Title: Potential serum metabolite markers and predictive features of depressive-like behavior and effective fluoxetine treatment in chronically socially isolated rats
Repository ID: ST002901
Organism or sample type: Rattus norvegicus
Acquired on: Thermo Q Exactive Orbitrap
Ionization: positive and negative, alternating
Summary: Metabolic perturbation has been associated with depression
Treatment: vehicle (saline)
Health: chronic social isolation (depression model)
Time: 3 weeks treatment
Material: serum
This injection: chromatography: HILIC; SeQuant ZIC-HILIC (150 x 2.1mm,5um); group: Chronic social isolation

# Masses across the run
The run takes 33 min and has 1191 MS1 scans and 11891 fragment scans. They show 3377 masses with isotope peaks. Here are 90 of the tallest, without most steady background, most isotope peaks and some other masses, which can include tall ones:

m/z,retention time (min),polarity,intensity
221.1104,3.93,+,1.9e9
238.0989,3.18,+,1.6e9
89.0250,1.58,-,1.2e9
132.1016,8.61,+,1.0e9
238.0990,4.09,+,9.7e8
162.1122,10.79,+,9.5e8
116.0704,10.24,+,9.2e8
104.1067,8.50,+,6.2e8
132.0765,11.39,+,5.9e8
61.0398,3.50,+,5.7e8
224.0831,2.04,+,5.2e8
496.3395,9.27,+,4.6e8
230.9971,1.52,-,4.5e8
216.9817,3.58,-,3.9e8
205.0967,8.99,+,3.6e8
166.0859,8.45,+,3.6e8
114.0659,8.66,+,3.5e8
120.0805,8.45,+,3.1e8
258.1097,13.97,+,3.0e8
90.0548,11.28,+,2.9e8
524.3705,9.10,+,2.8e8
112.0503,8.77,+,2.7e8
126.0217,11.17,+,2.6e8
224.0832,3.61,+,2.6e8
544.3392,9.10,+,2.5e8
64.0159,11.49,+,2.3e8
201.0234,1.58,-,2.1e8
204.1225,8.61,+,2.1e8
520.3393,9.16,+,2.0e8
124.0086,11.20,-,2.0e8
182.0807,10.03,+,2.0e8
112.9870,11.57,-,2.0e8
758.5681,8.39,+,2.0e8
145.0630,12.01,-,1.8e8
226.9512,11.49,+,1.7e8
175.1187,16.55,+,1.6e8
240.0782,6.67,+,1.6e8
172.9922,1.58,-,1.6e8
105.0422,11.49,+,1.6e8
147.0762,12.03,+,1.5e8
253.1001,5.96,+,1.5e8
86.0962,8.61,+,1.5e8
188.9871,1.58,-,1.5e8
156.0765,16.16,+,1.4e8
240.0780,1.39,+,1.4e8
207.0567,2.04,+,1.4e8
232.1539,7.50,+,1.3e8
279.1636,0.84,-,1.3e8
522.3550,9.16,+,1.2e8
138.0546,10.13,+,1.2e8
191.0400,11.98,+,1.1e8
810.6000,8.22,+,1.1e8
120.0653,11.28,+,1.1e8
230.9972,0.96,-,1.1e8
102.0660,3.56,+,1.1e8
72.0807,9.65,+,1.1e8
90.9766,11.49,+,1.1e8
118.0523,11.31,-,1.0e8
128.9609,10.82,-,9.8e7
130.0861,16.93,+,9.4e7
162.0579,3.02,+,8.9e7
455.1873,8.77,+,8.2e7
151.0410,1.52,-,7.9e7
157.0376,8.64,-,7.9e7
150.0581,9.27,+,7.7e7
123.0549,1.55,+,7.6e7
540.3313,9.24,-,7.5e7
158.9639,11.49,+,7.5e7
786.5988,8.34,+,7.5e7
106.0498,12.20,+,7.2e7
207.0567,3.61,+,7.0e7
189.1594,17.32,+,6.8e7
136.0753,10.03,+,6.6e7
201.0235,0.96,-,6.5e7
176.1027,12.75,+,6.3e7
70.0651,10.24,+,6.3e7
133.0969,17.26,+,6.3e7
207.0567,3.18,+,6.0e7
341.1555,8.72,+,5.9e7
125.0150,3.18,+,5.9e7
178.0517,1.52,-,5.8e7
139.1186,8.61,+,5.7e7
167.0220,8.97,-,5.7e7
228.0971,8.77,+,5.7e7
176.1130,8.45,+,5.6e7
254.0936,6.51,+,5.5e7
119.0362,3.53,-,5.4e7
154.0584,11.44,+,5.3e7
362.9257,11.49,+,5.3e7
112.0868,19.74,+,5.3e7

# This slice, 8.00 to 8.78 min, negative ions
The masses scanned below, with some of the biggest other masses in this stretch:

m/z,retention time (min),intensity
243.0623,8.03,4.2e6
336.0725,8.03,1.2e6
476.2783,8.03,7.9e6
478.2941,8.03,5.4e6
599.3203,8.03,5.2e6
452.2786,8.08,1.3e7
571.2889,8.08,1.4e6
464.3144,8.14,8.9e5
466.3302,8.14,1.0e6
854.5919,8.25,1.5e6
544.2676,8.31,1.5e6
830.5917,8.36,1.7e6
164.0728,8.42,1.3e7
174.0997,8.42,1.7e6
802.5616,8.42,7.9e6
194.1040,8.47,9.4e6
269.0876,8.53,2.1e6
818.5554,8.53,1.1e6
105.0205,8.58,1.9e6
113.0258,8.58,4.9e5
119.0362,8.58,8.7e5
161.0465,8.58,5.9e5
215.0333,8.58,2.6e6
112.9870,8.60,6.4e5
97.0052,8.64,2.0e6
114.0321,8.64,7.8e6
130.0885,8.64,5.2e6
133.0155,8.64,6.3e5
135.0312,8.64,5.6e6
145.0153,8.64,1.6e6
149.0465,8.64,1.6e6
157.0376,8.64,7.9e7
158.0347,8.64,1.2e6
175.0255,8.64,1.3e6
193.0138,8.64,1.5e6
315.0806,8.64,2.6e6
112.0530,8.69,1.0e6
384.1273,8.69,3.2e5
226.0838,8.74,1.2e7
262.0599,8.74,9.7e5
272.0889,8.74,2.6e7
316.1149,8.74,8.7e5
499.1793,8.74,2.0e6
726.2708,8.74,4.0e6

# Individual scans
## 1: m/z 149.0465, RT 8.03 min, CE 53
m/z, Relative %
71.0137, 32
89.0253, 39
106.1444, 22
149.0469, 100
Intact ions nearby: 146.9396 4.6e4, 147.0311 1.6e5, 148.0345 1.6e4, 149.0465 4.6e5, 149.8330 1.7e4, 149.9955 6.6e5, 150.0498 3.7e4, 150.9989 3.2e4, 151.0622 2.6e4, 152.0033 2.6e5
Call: Ion formula probably C6H5N4O-.

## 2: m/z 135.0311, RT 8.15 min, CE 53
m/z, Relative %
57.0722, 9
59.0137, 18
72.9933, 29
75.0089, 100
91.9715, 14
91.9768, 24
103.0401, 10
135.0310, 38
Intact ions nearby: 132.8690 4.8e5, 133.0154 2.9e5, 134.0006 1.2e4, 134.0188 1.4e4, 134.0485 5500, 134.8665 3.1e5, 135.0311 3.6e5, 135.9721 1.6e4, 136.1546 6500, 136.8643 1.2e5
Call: Ion formula probably C5H3N4O-. This scan alone may not settle the call.

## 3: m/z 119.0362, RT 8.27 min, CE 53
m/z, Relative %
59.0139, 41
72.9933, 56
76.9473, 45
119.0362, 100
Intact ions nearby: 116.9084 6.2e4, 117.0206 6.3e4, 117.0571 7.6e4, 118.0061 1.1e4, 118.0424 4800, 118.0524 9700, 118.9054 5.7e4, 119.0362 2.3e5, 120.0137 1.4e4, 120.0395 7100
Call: Ion formula probably C5H3N4-. Some main peaks are unassigned, so the spectrum may be mixed.

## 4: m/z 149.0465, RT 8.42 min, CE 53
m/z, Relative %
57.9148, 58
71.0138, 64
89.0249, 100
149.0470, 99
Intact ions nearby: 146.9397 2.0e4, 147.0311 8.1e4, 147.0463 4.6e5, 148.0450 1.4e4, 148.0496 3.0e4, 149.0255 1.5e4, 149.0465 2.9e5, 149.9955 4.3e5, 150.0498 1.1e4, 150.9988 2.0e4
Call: Ion formula probably C6H5N4O-.

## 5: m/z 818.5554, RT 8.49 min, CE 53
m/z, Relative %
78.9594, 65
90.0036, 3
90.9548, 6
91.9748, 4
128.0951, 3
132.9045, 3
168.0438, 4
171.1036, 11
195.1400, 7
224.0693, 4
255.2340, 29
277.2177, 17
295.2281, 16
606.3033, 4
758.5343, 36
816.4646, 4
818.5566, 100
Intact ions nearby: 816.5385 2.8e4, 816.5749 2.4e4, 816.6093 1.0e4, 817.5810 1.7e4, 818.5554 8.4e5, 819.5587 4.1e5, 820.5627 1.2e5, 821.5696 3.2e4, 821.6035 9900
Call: A weak lead: PC 34:2;O, C42H80NO9P, [M+HCOO]-. Confidence 0.68.
Peaks:
  818.5566: C43H81NO11P- (precursor)
  758.5343: C41H77NO9P- (C2H4O2 lost)
  295.2281: C18H31O3-
  277.2177: C18H29O2-
  255.2340: C16H31O2-
  224.0693: C7H15NO5P-
  195.1400: C12H19O2-
  171.1036: C9H15O3-
  168.0438: C4H11NO4P-
  78.9594: O3P-

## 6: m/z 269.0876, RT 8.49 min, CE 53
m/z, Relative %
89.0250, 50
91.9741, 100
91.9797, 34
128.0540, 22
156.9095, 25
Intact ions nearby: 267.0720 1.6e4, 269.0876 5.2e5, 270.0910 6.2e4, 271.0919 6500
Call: Ion formula probably C9H17O9-. This scan alone may not settle the call.

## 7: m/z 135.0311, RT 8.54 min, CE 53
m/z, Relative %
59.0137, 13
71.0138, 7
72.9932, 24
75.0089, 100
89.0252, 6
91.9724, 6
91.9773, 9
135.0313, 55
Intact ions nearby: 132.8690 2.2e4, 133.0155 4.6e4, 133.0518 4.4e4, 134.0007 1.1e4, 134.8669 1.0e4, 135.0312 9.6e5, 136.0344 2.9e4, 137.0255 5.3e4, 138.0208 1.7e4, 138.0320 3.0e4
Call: No formula scored well. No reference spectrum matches.

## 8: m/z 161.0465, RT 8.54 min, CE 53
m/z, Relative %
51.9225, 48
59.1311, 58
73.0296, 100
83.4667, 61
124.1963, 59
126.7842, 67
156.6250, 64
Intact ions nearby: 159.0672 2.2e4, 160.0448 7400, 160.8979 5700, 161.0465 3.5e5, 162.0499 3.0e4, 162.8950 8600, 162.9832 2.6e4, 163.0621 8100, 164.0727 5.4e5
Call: Ion formula probably C7H5N4O-. This ion alone may not settle the call. Some main peaks are unassigned, so the spectrum may be mixed.

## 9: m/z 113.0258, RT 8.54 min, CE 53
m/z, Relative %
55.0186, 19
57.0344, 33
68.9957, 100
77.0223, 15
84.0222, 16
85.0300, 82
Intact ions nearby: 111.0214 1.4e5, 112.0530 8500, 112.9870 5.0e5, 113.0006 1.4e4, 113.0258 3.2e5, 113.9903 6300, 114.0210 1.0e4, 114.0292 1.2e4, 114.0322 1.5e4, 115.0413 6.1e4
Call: No formula scored well. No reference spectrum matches. The spectrum may be mixed.

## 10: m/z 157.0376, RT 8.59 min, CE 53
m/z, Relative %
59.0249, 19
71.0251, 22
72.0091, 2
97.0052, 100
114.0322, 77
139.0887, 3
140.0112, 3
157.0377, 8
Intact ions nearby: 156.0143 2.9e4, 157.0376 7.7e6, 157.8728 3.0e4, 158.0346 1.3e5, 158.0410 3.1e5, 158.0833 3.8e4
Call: Tentatively Allantoin, NC(=O)NC1N=C(O)N=C1O or a related isomer (C4H6N4O3, [M-H]-). Confidence 0.67.
Possible structures for C4H6N4O3 [M-H]- (probability):
  Allantoin, NC(=O)NC1N=C(O)N=C1O (49%)
  something else (51%)
Peaks:
  157.0377: C4H5N4O3- (precursor)
  114.0322: C3H4N3O2- (HNCO lost)
  97.0052: C3HN2O2- (CH4N2O lost)
  71.0251: C2H3N2O- (C2H2N2O2 lost)

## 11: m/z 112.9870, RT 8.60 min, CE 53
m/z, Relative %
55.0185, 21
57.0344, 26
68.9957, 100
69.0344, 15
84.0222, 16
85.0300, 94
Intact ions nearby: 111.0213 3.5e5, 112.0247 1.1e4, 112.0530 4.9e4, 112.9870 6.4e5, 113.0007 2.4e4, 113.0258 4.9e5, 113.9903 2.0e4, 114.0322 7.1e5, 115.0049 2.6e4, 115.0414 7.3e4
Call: No formula scored well. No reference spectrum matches.

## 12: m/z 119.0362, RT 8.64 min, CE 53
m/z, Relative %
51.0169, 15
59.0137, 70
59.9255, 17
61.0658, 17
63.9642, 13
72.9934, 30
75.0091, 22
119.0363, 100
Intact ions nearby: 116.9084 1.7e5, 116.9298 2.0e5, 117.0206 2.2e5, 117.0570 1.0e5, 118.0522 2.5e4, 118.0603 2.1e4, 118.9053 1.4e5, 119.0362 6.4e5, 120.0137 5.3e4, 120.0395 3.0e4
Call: Ion formula probably C5H3N4-. This ion alone may not settle the call. Some main peaks are unassigned, so the spectrum may be mixed.

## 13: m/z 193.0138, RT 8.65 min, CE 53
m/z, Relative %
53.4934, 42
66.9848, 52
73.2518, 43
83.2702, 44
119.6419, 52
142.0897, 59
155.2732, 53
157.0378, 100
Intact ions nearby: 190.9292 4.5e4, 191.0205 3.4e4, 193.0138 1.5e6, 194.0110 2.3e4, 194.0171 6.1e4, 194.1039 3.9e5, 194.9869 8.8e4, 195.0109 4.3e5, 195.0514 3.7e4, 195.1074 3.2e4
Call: Comes out with scan 10, and the two masses fit one molecule, C4H6N4O3, as [M-H]- there and [M+Cl]- here. Going by this scan only: Ion formula probably C9H5O5-. Some main peaks are unassigned, so the spectrum may be mixed.

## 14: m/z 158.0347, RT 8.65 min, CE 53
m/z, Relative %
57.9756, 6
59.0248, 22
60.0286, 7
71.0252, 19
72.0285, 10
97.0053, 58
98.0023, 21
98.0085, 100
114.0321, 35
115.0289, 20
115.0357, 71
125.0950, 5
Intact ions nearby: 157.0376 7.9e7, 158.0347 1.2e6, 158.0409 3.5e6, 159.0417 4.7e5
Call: No formula scored well. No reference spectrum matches. The spectrum may be mixed.

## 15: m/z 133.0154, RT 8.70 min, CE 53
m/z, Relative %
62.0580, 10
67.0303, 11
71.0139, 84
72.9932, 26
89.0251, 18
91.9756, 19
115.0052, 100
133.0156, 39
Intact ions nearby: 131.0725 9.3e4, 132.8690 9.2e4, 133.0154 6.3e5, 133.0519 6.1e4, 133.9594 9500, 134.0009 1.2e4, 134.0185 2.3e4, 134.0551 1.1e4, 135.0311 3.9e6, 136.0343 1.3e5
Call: Mass differences fit H2O to 115.0052, CO2 to 89.0251. No formula scored well. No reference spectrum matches.

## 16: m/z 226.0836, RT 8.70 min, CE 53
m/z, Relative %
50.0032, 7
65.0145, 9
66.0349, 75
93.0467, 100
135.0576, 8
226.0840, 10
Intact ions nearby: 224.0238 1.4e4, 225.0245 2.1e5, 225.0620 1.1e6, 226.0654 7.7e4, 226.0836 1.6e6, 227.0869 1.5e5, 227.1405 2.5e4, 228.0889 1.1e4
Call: [M-H]- of C9H13N3O4, probably Deoxycytidine, N=c1ccn(C2CC(O)C(CO)O2)c(O)n1. Confidence 0.89. Class: Pyrimidine nucleosides.
Possible structures for C9H13N3O4 [M-H]- (probability):
  Deoxycytidine, N=c1ccn(C2CC(O)C(CO)O2)c(O)n1 (89%)
  something else (11%)
Peaks:
  226.0840: C9H12N3O4- (precursor)
  135.0576: C7H7N2O- (C2H5NO3 lost)
  93.0467: C5H5N2-
  66.0349: C4H4N-
  65.0145: C3HN2-
  50.0032: C3N-

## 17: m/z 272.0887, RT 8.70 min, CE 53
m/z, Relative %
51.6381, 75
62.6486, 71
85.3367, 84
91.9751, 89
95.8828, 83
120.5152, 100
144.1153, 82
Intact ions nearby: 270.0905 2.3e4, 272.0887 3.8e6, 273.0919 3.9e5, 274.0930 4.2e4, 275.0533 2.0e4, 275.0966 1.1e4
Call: Comes out with scan 16, and together they fit one molecule, C9H13N3O4, as [M-H]- there and [M+HCOO]- here. So this ion is probably C10H14N3O6-.

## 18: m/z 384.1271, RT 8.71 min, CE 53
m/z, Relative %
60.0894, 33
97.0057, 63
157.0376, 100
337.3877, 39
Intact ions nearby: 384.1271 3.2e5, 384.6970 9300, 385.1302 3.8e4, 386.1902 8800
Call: Ion formula probably C10H27NO12P-. Confidence 0.51.
Peaks:
  157.0376: C6H7NO4-•
  97.0057: CH6O3P-

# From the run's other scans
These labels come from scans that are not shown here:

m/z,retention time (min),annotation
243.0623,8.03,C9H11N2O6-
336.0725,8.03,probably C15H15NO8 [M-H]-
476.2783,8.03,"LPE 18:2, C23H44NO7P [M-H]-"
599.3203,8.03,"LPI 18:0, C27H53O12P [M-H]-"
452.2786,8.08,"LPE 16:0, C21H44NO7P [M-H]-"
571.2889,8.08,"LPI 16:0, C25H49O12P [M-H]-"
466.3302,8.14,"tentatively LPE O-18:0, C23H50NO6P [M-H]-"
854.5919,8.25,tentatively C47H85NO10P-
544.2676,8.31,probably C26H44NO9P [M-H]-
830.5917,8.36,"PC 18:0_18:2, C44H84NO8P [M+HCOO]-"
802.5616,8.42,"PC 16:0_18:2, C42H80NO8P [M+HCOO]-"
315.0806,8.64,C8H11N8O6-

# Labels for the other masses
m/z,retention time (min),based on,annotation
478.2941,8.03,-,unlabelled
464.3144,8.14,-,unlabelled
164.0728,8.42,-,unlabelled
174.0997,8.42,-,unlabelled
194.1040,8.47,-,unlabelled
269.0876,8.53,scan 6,tentatively C9H17O9-
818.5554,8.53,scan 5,"tentatively PC 34:2;O, C42H80NO9P [M+HCOO]-"
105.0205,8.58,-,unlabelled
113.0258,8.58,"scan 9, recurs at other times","unlabelled (perhaps background, or a peak's tail)"
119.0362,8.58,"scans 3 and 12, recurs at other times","tentatively C5H3N4- (the spectrum may be mixed) (perhaps background, or a peak's tail)"
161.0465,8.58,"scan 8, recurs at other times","tentatively C7H5N4O- (the spectrum may be mixed) (perhaps background, or a peak's tail)"
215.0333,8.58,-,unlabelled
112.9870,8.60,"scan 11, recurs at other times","unlabelled (perhaps background, or a peak's tail)"
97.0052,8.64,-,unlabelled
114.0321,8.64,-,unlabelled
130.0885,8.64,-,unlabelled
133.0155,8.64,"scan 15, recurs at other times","unlabelled (perhaps background, or a peak's tail)"
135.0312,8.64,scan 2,tentatively C5H3N4O-
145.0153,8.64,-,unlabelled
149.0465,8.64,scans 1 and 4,tentatively C6H5N4O-
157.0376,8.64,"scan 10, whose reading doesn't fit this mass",unlabelled
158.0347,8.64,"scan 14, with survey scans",probably an isotope peak of 157.0376
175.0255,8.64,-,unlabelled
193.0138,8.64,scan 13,tentatively C9H5O5- (the spectrum may be mixed)
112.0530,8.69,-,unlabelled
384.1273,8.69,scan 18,tentatively C10H27NO12P-
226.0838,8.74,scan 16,"likely Deoxycytidine, C9H13N3O4 [M-H]-"
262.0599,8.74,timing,probably [M+Cl]- of the molecule that gives 226.0838 (likely Deoxycytidine)
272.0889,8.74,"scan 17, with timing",probably [M+HCOO]- of the molecule that gives 226.0838 (likely Deoxycytidine)
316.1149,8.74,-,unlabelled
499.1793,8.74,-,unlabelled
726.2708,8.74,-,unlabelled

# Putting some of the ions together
- At 8.74 min, 3 masses probably come from one molecule, likely Deoxycytidine (C9H13N3O4): 226.0838 [M-H]-, 272.0889 [M+HCOO]- and 262.0599 [M+Cl]-.